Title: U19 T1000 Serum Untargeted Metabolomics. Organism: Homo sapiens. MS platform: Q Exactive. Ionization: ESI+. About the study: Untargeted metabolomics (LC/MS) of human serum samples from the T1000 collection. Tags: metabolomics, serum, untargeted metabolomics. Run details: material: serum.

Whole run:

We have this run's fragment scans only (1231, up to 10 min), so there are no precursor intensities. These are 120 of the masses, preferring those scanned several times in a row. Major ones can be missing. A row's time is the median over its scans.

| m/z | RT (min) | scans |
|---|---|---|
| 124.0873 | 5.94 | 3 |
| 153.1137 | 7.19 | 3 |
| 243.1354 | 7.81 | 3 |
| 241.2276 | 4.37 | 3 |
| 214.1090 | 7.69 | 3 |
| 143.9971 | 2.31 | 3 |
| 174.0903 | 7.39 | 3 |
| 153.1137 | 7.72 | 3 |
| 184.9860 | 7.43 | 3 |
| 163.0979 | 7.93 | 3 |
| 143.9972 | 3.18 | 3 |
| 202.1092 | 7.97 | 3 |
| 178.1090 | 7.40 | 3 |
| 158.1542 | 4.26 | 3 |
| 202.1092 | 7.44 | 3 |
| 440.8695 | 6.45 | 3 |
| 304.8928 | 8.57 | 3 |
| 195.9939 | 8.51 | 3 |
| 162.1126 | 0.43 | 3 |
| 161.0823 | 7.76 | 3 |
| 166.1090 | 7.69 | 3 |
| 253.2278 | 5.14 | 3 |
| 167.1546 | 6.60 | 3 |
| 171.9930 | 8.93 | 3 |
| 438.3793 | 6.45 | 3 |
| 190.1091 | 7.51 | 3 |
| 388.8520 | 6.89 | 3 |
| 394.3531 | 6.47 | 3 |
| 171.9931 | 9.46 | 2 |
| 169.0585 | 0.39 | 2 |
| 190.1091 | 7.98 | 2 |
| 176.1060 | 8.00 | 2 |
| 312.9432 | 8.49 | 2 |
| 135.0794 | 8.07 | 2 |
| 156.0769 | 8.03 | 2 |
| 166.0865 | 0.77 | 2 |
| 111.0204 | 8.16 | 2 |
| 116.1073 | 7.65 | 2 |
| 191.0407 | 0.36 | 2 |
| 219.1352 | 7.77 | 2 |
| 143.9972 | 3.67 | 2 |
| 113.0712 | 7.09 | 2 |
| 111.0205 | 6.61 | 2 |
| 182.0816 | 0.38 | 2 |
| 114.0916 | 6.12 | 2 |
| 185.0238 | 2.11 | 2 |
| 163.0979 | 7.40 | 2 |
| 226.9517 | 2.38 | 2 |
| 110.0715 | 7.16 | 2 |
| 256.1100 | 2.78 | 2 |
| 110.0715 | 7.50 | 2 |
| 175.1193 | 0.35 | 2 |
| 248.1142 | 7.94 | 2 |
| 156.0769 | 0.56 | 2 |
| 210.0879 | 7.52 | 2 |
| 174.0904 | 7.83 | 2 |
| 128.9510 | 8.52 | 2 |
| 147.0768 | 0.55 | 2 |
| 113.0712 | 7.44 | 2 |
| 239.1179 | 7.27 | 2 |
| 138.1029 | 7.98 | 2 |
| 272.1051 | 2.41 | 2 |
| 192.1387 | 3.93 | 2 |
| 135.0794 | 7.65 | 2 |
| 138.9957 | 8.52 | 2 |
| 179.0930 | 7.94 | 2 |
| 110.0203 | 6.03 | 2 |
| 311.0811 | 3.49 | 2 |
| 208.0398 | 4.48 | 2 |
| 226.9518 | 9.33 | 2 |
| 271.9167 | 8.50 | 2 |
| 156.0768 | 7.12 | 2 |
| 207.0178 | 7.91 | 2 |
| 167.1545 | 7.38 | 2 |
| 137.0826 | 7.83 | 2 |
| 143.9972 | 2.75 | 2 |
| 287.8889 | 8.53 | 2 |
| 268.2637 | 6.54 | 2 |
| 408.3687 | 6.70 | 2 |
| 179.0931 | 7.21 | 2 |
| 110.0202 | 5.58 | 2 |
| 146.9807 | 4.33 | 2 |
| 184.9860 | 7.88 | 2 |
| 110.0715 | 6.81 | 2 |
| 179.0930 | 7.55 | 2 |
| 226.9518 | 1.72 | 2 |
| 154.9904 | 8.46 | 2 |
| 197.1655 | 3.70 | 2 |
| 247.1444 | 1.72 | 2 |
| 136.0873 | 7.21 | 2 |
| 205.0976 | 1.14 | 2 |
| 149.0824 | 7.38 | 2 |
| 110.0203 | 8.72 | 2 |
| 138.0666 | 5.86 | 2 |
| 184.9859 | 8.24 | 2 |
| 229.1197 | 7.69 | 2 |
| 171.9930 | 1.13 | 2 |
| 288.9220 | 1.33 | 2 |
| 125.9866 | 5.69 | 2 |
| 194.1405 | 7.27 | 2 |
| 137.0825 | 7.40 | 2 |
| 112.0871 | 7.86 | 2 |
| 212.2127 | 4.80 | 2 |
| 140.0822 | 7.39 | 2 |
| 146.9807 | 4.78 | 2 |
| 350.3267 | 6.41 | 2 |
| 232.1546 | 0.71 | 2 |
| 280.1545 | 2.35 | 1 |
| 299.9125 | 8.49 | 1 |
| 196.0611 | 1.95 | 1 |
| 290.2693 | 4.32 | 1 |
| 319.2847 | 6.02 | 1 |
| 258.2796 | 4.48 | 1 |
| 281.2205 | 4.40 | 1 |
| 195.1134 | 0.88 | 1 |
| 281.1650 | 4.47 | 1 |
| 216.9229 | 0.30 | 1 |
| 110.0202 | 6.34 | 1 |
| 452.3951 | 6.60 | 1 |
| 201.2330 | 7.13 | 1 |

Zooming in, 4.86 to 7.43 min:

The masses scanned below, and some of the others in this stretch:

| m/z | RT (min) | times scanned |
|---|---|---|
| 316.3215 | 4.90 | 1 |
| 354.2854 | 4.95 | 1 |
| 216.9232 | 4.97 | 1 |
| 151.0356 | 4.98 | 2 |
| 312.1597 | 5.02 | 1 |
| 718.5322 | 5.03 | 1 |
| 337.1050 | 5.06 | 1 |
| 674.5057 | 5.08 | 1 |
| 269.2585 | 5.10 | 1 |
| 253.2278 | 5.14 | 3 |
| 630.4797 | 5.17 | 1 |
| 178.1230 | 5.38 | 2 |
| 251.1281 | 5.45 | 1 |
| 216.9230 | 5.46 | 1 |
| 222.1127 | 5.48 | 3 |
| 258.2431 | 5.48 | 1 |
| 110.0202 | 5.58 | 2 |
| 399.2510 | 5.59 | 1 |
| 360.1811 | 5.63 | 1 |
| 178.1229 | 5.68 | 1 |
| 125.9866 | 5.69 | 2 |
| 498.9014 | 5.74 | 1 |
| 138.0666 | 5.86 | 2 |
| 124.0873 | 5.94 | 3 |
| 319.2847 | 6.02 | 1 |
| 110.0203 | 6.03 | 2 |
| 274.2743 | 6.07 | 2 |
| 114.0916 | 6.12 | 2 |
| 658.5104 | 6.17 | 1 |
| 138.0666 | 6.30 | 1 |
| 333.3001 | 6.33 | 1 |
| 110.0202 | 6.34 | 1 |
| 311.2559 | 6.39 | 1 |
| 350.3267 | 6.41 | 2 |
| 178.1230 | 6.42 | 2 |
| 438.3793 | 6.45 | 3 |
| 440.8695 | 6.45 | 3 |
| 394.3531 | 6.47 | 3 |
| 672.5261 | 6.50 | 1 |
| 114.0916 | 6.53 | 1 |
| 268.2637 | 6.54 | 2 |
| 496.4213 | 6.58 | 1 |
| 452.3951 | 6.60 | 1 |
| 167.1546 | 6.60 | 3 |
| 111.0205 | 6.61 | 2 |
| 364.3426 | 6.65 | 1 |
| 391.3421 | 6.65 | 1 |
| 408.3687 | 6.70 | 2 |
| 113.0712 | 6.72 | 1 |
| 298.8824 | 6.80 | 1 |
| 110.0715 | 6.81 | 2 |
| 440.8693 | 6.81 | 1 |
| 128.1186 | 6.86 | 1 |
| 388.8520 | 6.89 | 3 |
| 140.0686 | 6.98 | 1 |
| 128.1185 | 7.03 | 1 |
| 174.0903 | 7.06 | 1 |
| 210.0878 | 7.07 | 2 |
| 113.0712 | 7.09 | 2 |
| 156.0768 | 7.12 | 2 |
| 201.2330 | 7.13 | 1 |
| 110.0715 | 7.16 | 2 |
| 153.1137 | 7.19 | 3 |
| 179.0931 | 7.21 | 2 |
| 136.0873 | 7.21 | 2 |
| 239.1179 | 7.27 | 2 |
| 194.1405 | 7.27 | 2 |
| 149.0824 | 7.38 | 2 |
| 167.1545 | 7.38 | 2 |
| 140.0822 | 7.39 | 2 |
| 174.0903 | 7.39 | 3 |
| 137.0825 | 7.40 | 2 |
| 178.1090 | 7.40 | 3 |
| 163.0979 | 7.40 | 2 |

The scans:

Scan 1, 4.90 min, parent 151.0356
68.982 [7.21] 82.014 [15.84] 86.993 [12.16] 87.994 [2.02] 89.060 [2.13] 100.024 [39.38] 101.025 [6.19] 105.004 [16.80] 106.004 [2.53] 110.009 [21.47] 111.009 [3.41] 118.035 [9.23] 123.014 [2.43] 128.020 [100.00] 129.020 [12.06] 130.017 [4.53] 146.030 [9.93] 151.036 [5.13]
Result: Reads as magnesium adduct ion (MgC5H7N2O2+). Estimated probability 0.79.

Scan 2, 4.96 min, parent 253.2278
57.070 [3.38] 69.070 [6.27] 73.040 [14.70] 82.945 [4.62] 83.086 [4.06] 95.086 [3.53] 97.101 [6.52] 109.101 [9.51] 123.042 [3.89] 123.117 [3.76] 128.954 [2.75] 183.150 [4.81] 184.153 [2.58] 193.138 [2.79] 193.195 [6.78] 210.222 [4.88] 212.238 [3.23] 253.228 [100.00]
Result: Ion formula probably C15H29N2O+. Estimated probability 0.80.
Fragment ions:
57.070: C4H9+
69.070: C5H9+
73.040: C2H5N2O+
83.086: C6H11+
95.086: C7H11+
97.101: C7H13+
109.101: C8H13+
123.117: C9H15+
183.150: C10H19N2O+
193.195: C14H25+
210.222: C14H28N+
253.228: C15H29N2O+ precursor

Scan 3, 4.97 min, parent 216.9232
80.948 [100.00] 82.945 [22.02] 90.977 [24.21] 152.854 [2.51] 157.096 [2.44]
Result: Reads as salt cluster ion (C2O2ClF3Na3+). Estimated probability 0.97.

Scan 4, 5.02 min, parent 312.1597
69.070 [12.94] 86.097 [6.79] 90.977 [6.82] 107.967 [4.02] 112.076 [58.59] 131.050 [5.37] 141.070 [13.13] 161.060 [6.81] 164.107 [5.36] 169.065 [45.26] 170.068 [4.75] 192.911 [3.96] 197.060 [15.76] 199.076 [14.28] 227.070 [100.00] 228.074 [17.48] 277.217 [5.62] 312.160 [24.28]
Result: [M+H]+ of C19H21NO3, probably Piperettine, O=C(C=CC=CC=Cc1ccc2c(c1)OCO2)N1CCCCC1. Estimated probability 0.71.
Fragment ions:
69.070: C5H9+
86.097: C5H12N+
112.076: C6H10NO+
131.050: C9H7O+
141.070: C11H9+
161.060: C10H9O2+
164.107: C10H14NO+
169.065: C12H9O+
197.060: C13H9O2+
199.076: C13H11O2+
227.070: C14H11O3+
312.160: C19H22NO3+ precursor
Structure candidates for C19H21NO3 [M+H]+, most likely first:
Piperettine, O=C(C=CC=CC=Cc1ccc2c(c1)OCO2)N1CCCCC1 (71%)
other (29%)

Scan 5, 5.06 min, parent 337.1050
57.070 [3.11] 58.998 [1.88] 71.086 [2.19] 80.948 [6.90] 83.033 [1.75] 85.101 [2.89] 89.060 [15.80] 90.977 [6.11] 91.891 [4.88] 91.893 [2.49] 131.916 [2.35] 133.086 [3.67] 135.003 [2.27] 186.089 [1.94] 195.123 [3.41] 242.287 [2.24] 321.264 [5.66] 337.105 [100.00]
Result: Ion formula probably C18H18NaO5+. This ion alone may not settle the call.

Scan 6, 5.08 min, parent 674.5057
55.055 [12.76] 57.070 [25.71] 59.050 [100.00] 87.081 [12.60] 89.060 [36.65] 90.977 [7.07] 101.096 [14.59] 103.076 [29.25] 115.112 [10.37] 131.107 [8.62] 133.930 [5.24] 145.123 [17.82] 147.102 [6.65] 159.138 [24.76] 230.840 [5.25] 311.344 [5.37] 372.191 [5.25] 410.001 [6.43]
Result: Ion C33H72NO12+, likely [M+NH4]+ of C33H68O12; structure open. Estimated probability 0.89.
Fragment ions:
55.055: C4H7+
57.070: C4H9+
59.050: C3H7O+
87.081: C5H11O+
89.060: C4H9O2+
101.096: C6H13O+
103.076: C5H11O2+
115.112: C7H15O+
131.107: C7H15O2+
145.123: C8H17O2+
147.102: C7H15O3+
159.138: C9H19O2+

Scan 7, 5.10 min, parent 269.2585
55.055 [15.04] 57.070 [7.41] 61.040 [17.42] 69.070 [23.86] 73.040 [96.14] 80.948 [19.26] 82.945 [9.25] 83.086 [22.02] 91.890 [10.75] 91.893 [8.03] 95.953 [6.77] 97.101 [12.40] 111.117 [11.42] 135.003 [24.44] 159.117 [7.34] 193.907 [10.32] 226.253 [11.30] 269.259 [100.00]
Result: Ion C16H33N2O+, likely [M+H]+ of C16H32N2O; structure open. Estimated probability 0.78.
Fragment ions:
55.055: C4H7+
57.070: C4H9+
69.070: C5H9+
73.040: C2H5N2O+
83.086: C6H11+
97.101: C7H13+
111.117: C8H15+
226.253: C15H32N+
269.259: C16H33N2O+ precursor

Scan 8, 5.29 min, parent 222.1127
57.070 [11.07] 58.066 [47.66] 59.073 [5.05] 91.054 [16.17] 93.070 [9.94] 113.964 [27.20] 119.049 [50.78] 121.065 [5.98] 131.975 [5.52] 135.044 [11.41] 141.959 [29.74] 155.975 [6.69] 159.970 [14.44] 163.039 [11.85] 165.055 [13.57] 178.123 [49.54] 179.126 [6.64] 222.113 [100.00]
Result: Composition C12H16NO3+; not identified further. Estimated probability 1.00.
Fragment ions:
57.070: C4H9+
58.066: C3H8N+
91.054: C7H7+
93.070: C7H9+
119.049: C8H7O+
121.065: C8H9O+
135.044: C8H7O2+
163.039: C9H7O3+
165.055: C9H9O3+
178.123: C11H16NO+
222.113: C12H16NO3+ precursor

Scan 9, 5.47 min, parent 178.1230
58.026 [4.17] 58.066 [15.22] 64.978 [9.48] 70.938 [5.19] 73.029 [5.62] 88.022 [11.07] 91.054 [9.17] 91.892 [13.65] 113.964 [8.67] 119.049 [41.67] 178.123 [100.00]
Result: Composition C11H16NO+; not identified further. Estimated probability 1.00.
Fragment ions:
58.066: C3H8N+
91.054: C7H7+
119.049: C8H7O+
178.123: C11H16NO+ precursor

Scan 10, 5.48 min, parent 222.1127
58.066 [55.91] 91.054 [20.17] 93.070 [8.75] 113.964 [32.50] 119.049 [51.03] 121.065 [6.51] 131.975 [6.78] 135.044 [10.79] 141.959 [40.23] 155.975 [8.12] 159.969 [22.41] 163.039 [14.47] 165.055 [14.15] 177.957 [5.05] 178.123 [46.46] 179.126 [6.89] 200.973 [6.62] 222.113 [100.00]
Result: Composition C12H16NO3+; not identified further. Estimated probability 1.00.
Fragment ions:
58.066: C3H8N+
91.054: C7H7+
93.070: C7H9+
119.049: C8H7O+
121.065: C8H9O+
135.044: C8H7O2+
163.039: C9H7O3+
165.055: C9H9O3+
178.123: C11H16NO+
222.113: C12H16NO3+ precursor

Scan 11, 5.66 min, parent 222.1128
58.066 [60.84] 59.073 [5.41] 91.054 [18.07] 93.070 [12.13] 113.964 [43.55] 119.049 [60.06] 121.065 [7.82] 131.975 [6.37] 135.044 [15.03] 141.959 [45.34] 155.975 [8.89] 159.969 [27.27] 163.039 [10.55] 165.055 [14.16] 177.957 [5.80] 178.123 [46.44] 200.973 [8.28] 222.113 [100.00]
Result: Composition C12H16NO3+; not identified further. Estimated probability 1.00.
Fragment ions:
58.066: C3H8N+
91.054: C7H7+
93.070: C7H9+
119.049: C8H7O+
121.065: C8H9O+
135.044: C8H7O2+
163.039: C9H7O3+
165.055: C9H9O3+
178.123: C11H16NO+
222.113: C12H16NO3+ precursor

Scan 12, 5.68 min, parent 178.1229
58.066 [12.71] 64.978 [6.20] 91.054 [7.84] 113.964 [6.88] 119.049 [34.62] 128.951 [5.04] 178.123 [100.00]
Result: Composition C11H16NO+; not identified further. Estimated probability 1.00.
Fragment ions:
58.066: C3H8N+
91.054: C7H7+
119.049: C8H7O+
178.123: C11H16NO+ precursor
Structure candidates for C11H16NO [M]+, most likely first:
trimethyl(phenacyl)azanium, C[N+](C)(C)CC(=O)c1ccccc1 (26%)
(2-formylphenyl)methyl-trimethylazanium, C[N+](C)(C)Cc1ccccc1C=O (20%)
(3-formylphenyl)methyl-trimethylazanium, C[N+](C)(C)Cc1cccc(C=O)c1 (13%)
[(E)-2-(4-hydroxyphenyl)ethenyl]-trimethylazanium, C[N+](C)(C)C=Cc1ccc(O)cc1 (12%)
(4-formylphenyl)methyl-trimethylazanium, C[N+](C)(C)Cc1ccc(C=O)cc1 (5%)
other (24%)

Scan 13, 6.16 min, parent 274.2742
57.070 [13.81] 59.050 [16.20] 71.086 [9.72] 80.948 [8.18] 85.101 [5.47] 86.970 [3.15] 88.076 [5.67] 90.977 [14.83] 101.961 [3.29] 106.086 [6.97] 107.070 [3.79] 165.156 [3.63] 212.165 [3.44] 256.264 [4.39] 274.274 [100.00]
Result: Composition C16H36NO2+; not identified further. Estimated probability 1.00.
Fragment ions:
57.070: C4H9+
59.050: C3H7O+
71.086: C5H11+
85.101: C6H13+
88.076: C4H10NO+
106.086: C4H12NO2+
256.264: C16H34NO+
274.274: C16H36NO2+ precursor
Structure candidates, most likely first:
Lauryldiethanolamine, CCCCCCCCCCCCN(CCO)CCO as [M+H]+ (36%)
Palmitic acid, CCCCCCCCCCCCCCCC(=O)O as [M+NH4]+ (7%)
other (57%)

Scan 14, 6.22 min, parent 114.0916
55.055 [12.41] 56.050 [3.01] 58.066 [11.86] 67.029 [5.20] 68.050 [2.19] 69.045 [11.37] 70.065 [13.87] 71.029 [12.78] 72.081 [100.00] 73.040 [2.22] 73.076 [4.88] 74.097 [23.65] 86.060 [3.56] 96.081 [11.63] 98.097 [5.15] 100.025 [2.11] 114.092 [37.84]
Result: Composition C6H12NO+; not identified further. Estimated probability 1.00.
Fragment ions:
55.055: C4H7+
58.066: C3H8N+
70.065: C4H8N+
72.081: C4H10N+
96.081: C6H10N+
114.092: C6H12NO+ precursor

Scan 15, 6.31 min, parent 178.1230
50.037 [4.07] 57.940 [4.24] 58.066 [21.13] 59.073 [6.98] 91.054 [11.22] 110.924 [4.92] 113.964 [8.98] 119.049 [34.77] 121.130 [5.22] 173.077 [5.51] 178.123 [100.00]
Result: Composition C11H16NO+; not identified further. Estimated probability 1.00.
Fragment ions:
58.066: C3H8N+
91.054: C7H7+
119.049: C8H7O+
178.123: C11H16NO+ precursor
Structure candidates for C11H16NO [M]+, most likely first:
(3-formylphenyl)methyl-trimethylazanium, C[N+](C)(C)Cc1cccc(C=O)c1 (17%)
(2-formylphenyl)methyl-trimethylazanium, C[N+](C)(C)Cc1ccccc1C=O (17%)
trimethyl(phenacyl)azanium, C[N+](C)(C)CC(=O)c1ccccc1 (16%)
(4-formylphenyl)methyl-trimethylazanium, C[N+](C)(C)Cc1ccc(C=O)cc1 (4%)
other (46%)

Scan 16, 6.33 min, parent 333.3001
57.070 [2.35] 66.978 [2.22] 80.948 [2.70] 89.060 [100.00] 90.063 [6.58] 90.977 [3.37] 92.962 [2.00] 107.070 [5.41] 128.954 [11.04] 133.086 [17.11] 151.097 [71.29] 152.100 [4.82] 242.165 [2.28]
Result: Likely 2-[2-(2-tridecoxyethoxy)ethoxy]ethanol, CCCCCCCCCCCCCOCCOCCOCCO or a close isomer (C19H40O4, [M+H]+). Estimated probability 0.70. Likely class: Organooxygen compounds.
Fragment ions:
107.070: C4H11O3+
151.097: C6H15O4+

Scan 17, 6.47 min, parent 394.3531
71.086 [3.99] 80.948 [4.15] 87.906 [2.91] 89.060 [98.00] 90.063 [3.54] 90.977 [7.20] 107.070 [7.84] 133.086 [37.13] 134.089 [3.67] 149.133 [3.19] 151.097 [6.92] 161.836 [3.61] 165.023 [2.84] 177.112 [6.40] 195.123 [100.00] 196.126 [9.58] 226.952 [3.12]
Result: Ion C21H48NO5+, likely [M+NH4]+ of C21H44O5; structure open. Estimated probability 0.98.
Fragment ions:
107.070: C4H11O3+
151.097: C6H15O4+
195.123: C8H19O5+
Structure candidates for C21H44O5 [M+NH4]+, most likely first:
2-[2-[2-(2-tridecoxyethoxy)ethoxy]ethoxy]ethanol, CCCCCCCCCCCCCOCCOCCOCCOCCO (13%)
2-[2-[2-(2-tridecan-7-yloxyethoxy)ethoxy]ethoxy]ethanol, CCCCCCC(CCCCCC)OCCOCCOCCOCCO (6%)
CCCCCCCCCCCC(C)OCCOCCOCCOCCO (in silico) (4%)
other (77%)

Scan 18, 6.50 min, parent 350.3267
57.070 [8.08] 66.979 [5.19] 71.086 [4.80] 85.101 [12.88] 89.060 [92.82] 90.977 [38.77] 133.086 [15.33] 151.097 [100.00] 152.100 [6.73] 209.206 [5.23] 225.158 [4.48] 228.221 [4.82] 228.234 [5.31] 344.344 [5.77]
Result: Elutes with scan 16, and together they fit one molecule, C19H40O4, as [M+H]+ there and [M+NH4]+ here. The ion is then C19H44NO4+.
Fragment ions:
57.070: C4H9+
71.086: C5H11+
85.101: C6H13+
151.097: C6H15O4+
Structure candidates for C19H40O4 [M+NH4]+, most likely first:
2-[2-(2-tridecoxyethoxy)ethoxy]ethanol, CCCCCCCCCCCCCOCCOCCOCCO (50%)
2-[2-(2-tridecan-2-yloxyethoxy)ethoxy]ethanol, CCCCCCCCCCCC(C)OCCOCCOCCO (9%)
other (41%)

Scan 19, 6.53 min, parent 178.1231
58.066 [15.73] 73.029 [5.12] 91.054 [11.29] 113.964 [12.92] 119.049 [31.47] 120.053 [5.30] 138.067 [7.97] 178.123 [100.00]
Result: Composition C11H16NO+; not identified further. Estimated probability 1.00.
Fragment ions:
58.066: C3H8N+
91.054: C7H7+
119.049: C8H7O+
178.123: C11H16NO+ precursor
Structure candidates for C11H16NO [M]+, most likely first:
(3-formylphenyl)methyl-trimethylazanium, C[N+](C)(C)Cc1cccc(C=O)c1 (17%)
(2-formylphenyl)methyl-trimethylazanium, C[N+](C)(C)Cc1ccccc1C=O (17%)
trimethyl(phenacyl)azanium, C[N+](C)(C)CC(=O)c1ccccc1 (16%)
(4-formylphenyl)methyl-trimethylazanium, C[N+](C)(C)Cc1ccc(C=O)cc1 (4%)
other (46%)

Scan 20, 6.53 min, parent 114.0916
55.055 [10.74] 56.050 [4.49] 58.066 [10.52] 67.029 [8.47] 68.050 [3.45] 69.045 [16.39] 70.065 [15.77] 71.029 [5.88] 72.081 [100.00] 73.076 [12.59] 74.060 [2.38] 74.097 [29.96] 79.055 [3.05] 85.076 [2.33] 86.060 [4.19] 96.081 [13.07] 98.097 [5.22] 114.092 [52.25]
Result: Composition C6H12NO+; not identified further. Estimated probability 1.00.
Fragment ions:
55.055: C4H7+
56.050: C3H6N+
58.066: C3H8N+
70.065: C4H8N+
72.081: C4H10N+
86.060: C4H8NO+
96.081: C6H10N+
114.092: C6H12NO+ precursor

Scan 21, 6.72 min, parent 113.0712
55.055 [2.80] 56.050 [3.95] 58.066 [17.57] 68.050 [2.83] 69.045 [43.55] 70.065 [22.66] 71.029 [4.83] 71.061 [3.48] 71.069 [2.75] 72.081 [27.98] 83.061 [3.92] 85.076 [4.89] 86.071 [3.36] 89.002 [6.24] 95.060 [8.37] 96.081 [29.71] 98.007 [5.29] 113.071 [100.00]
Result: Ion C5H9N2O+, likely [M+H]+ of C5H8N2O; structure open. Estimated probability 0.96.
Fragment ions:
55.055: C4H7+
56.050: C3H6N+
58.066: C3H8N+
68.050: C4H6N+
69.045: C3H5N2+
70.065: C4H8N+
71.061: C3H7N2+
83.061: C4H7N2+
85.076: C4H9N2+
95.060: C5H7N2+
113.071: C5H9N2O+ precursor
Structure candidates for C5H8N2O [M+H]+, most likely first:
morpholine-4-carbonitrile, N#CN1CCOCC1 (46%)
OCCn1ccnc1 (8%)
2,3,7,7a-tetrahydroimidazo[5,1-b][1,3]oxazole, C1=NCC2OCCN12 (3%)
other (43%)

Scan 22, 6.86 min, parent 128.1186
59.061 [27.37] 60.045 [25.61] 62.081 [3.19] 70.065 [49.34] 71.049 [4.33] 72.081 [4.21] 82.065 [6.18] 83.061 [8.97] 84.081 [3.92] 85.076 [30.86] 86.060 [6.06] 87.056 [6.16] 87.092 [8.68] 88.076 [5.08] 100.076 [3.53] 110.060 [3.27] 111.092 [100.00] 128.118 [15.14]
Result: Composition C6H14N3+; not identified further. Estimated probability 1.00.
Fragment ions:
59.061: C2H7N2+
70.065: C4H8N+
72.081: C4H10N+
82.065: C5H8N+
83.061: C4H7N2+
85.076: C4H9N2+
87.092: C4H11N2+
111.092: C6H11N2+
128.118: C6H14N3+ precursor
Structure candidates for C6H13N3 [M+H]+, most likely first:
2-(2-methyl-4,5-dihydroimidazol-1-yl)ethanamine, CC1=NCCN1CCN (10%)
other (90%)

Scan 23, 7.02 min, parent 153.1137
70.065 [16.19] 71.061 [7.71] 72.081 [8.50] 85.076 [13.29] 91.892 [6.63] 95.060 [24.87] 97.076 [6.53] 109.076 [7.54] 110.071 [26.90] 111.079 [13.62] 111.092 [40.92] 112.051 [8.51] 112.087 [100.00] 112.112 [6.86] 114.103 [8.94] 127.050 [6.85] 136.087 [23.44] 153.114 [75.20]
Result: Composition C7H13N4+; not identified further. Estimated probability 0.98.
Fragment ions:
70.065: C4H8N+
71.061: C3H7N2+
72.081: C4H10N+
85.076: C4H9N2+
95.060: C5H7N2+
97.076: C5H9N2+
109.076: C6H9N2+
110.071: C5H8N3+
111.092: C6H11N2+
112.087: C5H10N3+
114.103: C5H12N3+
136.087: C7H10N3+
153.114: C7H13N4+ precursor

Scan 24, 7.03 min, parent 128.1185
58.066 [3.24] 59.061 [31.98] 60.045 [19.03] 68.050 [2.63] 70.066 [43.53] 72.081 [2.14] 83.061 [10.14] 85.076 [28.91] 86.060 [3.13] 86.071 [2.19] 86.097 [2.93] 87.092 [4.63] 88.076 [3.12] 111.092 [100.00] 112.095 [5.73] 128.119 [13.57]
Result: Composition C6H14N3+; not identified further. Estimated probability 1.00.
Fragment ions:
59.061: C2H7N2+
70.066: C4H8N+
83.061: C4H7N2+
85.076: C4H9N2+
87.092: C4H11N2+
111.092: C6H11N2+
128.119: C6H14N3+ precursor
Structure candidates for C6H13N3 [M+H]+, most likely first:
2-(2-methyl-4,5-dihydroimidazol-1-yl)ethanamine, CC1=NCCN1CCN (10%)
other (90%)

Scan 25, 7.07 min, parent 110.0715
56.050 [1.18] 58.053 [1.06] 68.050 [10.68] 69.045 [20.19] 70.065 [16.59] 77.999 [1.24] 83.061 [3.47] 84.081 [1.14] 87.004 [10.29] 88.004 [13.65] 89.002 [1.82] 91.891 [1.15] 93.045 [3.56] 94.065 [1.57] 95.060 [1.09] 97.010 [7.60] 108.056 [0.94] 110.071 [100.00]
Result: Composition C5H8N3+; not identified further. Estimated probability 1.00.
Fragment ions:
56.050: C3H6N+
68.050: C4H6N+
69.045: C3H5N2+
70.065: C4H8N+
83.061: C4H7N2+
93.045: C5H5N2+
110.071: C5H8N3+ precursor

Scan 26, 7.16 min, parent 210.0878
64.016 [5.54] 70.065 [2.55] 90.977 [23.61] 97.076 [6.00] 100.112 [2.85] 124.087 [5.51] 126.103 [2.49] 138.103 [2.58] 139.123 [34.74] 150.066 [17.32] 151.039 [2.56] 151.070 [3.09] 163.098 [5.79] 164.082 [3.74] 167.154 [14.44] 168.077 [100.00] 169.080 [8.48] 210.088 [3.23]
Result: Composition C9H12N3O3+; not identified further. Estimated probability 0.99.
Fragment ions:
97.076: C5H9N2+
124.087: C6H10N3+
150.066: C7H8N3O+
168.077: C7H10N3O2+
210.088: C9H12N3O3+ precursor

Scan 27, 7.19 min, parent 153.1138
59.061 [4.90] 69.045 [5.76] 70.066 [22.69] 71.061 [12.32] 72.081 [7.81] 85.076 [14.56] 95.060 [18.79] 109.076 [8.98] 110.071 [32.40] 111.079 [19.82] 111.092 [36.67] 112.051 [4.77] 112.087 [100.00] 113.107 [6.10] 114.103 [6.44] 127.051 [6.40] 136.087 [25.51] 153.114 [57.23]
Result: Composition C7H13N4+; not identified further. Estimated probability 0.98.
Fragment ions:
59.061: C2H7N2+
69.045: C3H5N2+
70.066: C4H8N+
71.061: C3H7N2+
72.081: C4H10N+
85.076: C4H9N2+
95.060: C5H7N2+
109.076: C6H9N2+
110.071: C5H8N3+
111.092: C6H11N2+
112.087: C5H10N3+
113.107: C6H13N2+
114.103: C5H12N3+
136.087: C7H10N3+
153.114: C7H13N4+ precursor

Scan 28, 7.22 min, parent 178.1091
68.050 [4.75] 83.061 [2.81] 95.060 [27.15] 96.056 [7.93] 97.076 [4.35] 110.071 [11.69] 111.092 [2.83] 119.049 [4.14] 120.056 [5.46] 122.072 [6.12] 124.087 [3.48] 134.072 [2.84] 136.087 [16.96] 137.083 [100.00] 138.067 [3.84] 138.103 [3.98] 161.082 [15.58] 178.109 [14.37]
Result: Composition C8H12N5+; not identified further. Estimated probability 1.00.
Fragment ions:
68.050: C4H6N+
95.060: C5H7N2+
96.056: C4H6N3+
97.076: C5H9N2+
110.071: C5H8N3+
120.056: C6H6N3+
122.072: C6H8N3+
136.087: C7H10N3+
137.083: C6H9N4+
161.082: C8H9N4+
178.109: C8H12N5+ precursor

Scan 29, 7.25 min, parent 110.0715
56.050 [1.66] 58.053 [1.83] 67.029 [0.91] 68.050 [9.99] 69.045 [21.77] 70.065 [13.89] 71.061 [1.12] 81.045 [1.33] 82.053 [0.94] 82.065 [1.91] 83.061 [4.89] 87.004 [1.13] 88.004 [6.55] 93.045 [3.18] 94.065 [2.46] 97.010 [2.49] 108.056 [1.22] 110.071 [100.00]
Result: Composition C5H8N3+; not identified further. Estimated probability 1.00.
Fragment ions:
56.050: C3H6N+
67.029: C3H3N2+
68.050: C4H6N+
69.045: C3H5N2+
70.065: C4H8N+
71.061: C3H7N2+
81.045: C4H5N2+
83.061: C4H7N2+
93.045: C5H5N2+
110.071: C5H8N3+ precursor

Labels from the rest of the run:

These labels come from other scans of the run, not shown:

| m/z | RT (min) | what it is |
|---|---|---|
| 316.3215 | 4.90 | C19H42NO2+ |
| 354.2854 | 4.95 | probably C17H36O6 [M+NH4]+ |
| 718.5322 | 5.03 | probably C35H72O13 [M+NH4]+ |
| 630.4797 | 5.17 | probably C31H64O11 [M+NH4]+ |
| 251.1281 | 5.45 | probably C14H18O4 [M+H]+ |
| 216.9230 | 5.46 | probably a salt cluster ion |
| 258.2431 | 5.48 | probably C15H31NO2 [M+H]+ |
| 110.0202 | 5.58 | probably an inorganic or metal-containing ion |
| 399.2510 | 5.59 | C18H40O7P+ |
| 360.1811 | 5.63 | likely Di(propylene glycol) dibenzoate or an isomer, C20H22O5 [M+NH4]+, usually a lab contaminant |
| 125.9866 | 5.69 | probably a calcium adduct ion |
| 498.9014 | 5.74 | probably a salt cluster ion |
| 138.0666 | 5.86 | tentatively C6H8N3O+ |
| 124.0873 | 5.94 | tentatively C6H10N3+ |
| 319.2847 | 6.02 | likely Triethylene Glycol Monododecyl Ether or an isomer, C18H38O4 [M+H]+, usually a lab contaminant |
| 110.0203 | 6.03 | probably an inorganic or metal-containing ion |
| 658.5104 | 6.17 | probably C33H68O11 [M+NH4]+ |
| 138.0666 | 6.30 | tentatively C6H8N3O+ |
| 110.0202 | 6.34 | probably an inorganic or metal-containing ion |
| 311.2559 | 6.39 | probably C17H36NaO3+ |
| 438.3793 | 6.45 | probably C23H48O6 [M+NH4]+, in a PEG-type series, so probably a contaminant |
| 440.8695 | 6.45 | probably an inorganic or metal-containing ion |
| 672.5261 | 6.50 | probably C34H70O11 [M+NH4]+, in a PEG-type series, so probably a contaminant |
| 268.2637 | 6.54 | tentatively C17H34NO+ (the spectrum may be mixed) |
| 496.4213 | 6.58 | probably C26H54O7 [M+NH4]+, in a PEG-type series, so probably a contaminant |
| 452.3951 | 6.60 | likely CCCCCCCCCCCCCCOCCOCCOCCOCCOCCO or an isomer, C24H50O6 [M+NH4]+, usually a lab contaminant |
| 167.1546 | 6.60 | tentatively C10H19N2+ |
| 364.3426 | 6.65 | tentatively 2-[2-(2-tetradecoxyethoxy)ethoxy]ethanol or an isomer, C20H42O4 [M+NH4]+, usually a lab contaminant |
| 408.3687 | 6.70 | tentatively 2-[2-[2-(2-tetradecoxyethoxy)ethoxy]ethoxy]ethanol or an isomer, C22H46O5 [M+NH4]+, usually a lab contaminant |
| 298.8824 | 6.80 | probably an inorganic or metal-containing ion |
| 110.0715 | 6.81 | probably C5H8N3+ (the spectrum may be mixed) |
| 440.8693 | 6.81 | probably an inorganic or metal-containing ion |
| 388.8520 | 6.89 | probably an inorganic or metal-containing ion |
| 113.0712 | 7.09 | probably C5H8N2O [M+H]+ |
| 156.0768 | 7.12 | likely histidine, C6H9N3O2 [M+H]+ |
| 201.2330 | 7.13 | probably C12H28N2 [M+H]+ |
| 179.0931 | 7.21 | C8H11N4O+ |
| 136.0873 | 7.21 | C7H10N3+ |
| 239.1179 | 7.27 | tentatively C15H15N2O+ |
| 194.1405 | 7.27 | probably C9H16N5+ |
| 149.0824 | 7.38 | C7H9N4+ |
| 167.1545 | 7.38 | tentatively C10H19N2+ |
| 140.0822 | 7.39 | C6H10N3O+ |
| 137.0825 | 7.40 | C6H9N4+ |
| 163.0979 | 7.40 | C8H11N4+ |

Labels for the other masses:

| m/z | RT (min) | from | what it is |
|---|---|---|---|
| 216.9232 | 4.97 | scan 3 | probably a salt cluster ion |
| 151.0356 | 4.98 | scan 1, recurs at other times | probably a magnesium adduct ion (perhaps background, or a peak's tail) |
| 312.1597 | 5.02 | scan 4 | likely Piperettine, C19H21NO3 [M+H]+ |
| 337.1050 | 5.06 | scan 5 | tentatively C18H18NaO5+ |
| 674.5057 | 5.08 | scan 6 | probably C33H68O12 [M+NH4]+ |
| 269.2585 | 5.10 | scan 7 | probably C16H32N2O [M+H]+ |
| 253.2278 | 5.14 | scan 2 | tentatively C15H29N2O+ |
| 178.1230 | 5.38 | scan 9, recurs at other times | C11H16NO+ (perhaps background, or a peak's tail) |
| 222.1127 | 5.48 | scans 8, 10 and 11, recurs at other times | C12H16NO3+ (perhaps background, or a peak's tail) |
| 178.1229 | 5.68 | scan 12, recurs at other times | C11H16NO+ (perhaps background, or a peak's tail) |
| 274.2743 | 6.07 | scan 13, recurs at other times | C16H36NO2+ (perhaps background, or a peak's tail) |
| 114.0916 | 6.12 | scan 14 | C6H12NO+ |
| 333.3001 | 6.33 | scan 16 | likely 2-[2-(2-tridecoxyethoxy)ethoxy]ethanol or an isomer, C19H40O4 [M+H]+, usually a lab contaminant |
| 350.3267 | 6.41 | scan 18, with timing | probably [M+NH4]+ of the molecule that gives 333.3001 (likely 2-[2-(2-tridecoxyethoxy)ethoxy]ethanol or an isomer), usually a lab contaminant |
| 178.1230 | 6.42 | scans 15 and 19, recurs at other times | C11H16NO+ (perhaps background, or a peak's tail) |
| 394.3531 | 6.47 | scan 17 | probably C21H44O5 [M+NH4]+, in a PEG-type series, so probably a contaminant |
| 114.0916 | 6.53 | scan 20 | C6H12NO+ |
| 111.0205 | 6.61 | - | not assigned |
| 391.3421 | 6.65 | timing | probably [M+H]+ of the molecule that gives 408.3687 (C22H46O5), usually a lab contaminant |
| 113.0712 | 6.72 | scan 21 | probably C5H8N2O [M+H]+ |
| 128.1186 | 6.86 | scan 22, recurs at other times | C6H14N3+ (perhaps background, or a peak's tail) |
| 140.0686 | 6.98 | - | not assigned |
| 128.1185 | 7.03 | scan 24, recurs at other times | C6H14N3+ (perhaps background, or a peak's tail) |
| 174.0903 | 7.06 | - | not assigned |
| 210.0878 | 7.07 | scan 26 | C9H12N3O3+ |
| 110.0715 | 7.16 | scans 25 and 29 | C5H8N3+ |
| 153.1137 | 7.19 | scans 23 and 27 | C7H13N4+ |
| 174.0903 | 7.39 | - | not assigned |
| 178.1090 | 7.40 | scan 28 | C8H12N5+ |

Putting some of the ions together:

- At 6.33 min, 2 masses probably come from one molecule, likely 2-[2-(2-tridecoxyethoxy)ethoxy]ethanol or an isomer (C19H40O4), usually a lab contaminant: 333.3001 [M+H]+ and 350.3267 [M+NH4]+.
- At 6.70 min, 2 masses probably come from one molecule, tentatively 2-[2-[2-(2-tetradecoxyethoxy)ethoxy]ethoxy]ethanol or an isomer (C22H46O5), usually a lab contaminant: 408.3687 [M+NH4]+ and 391.3421 [M+H]+.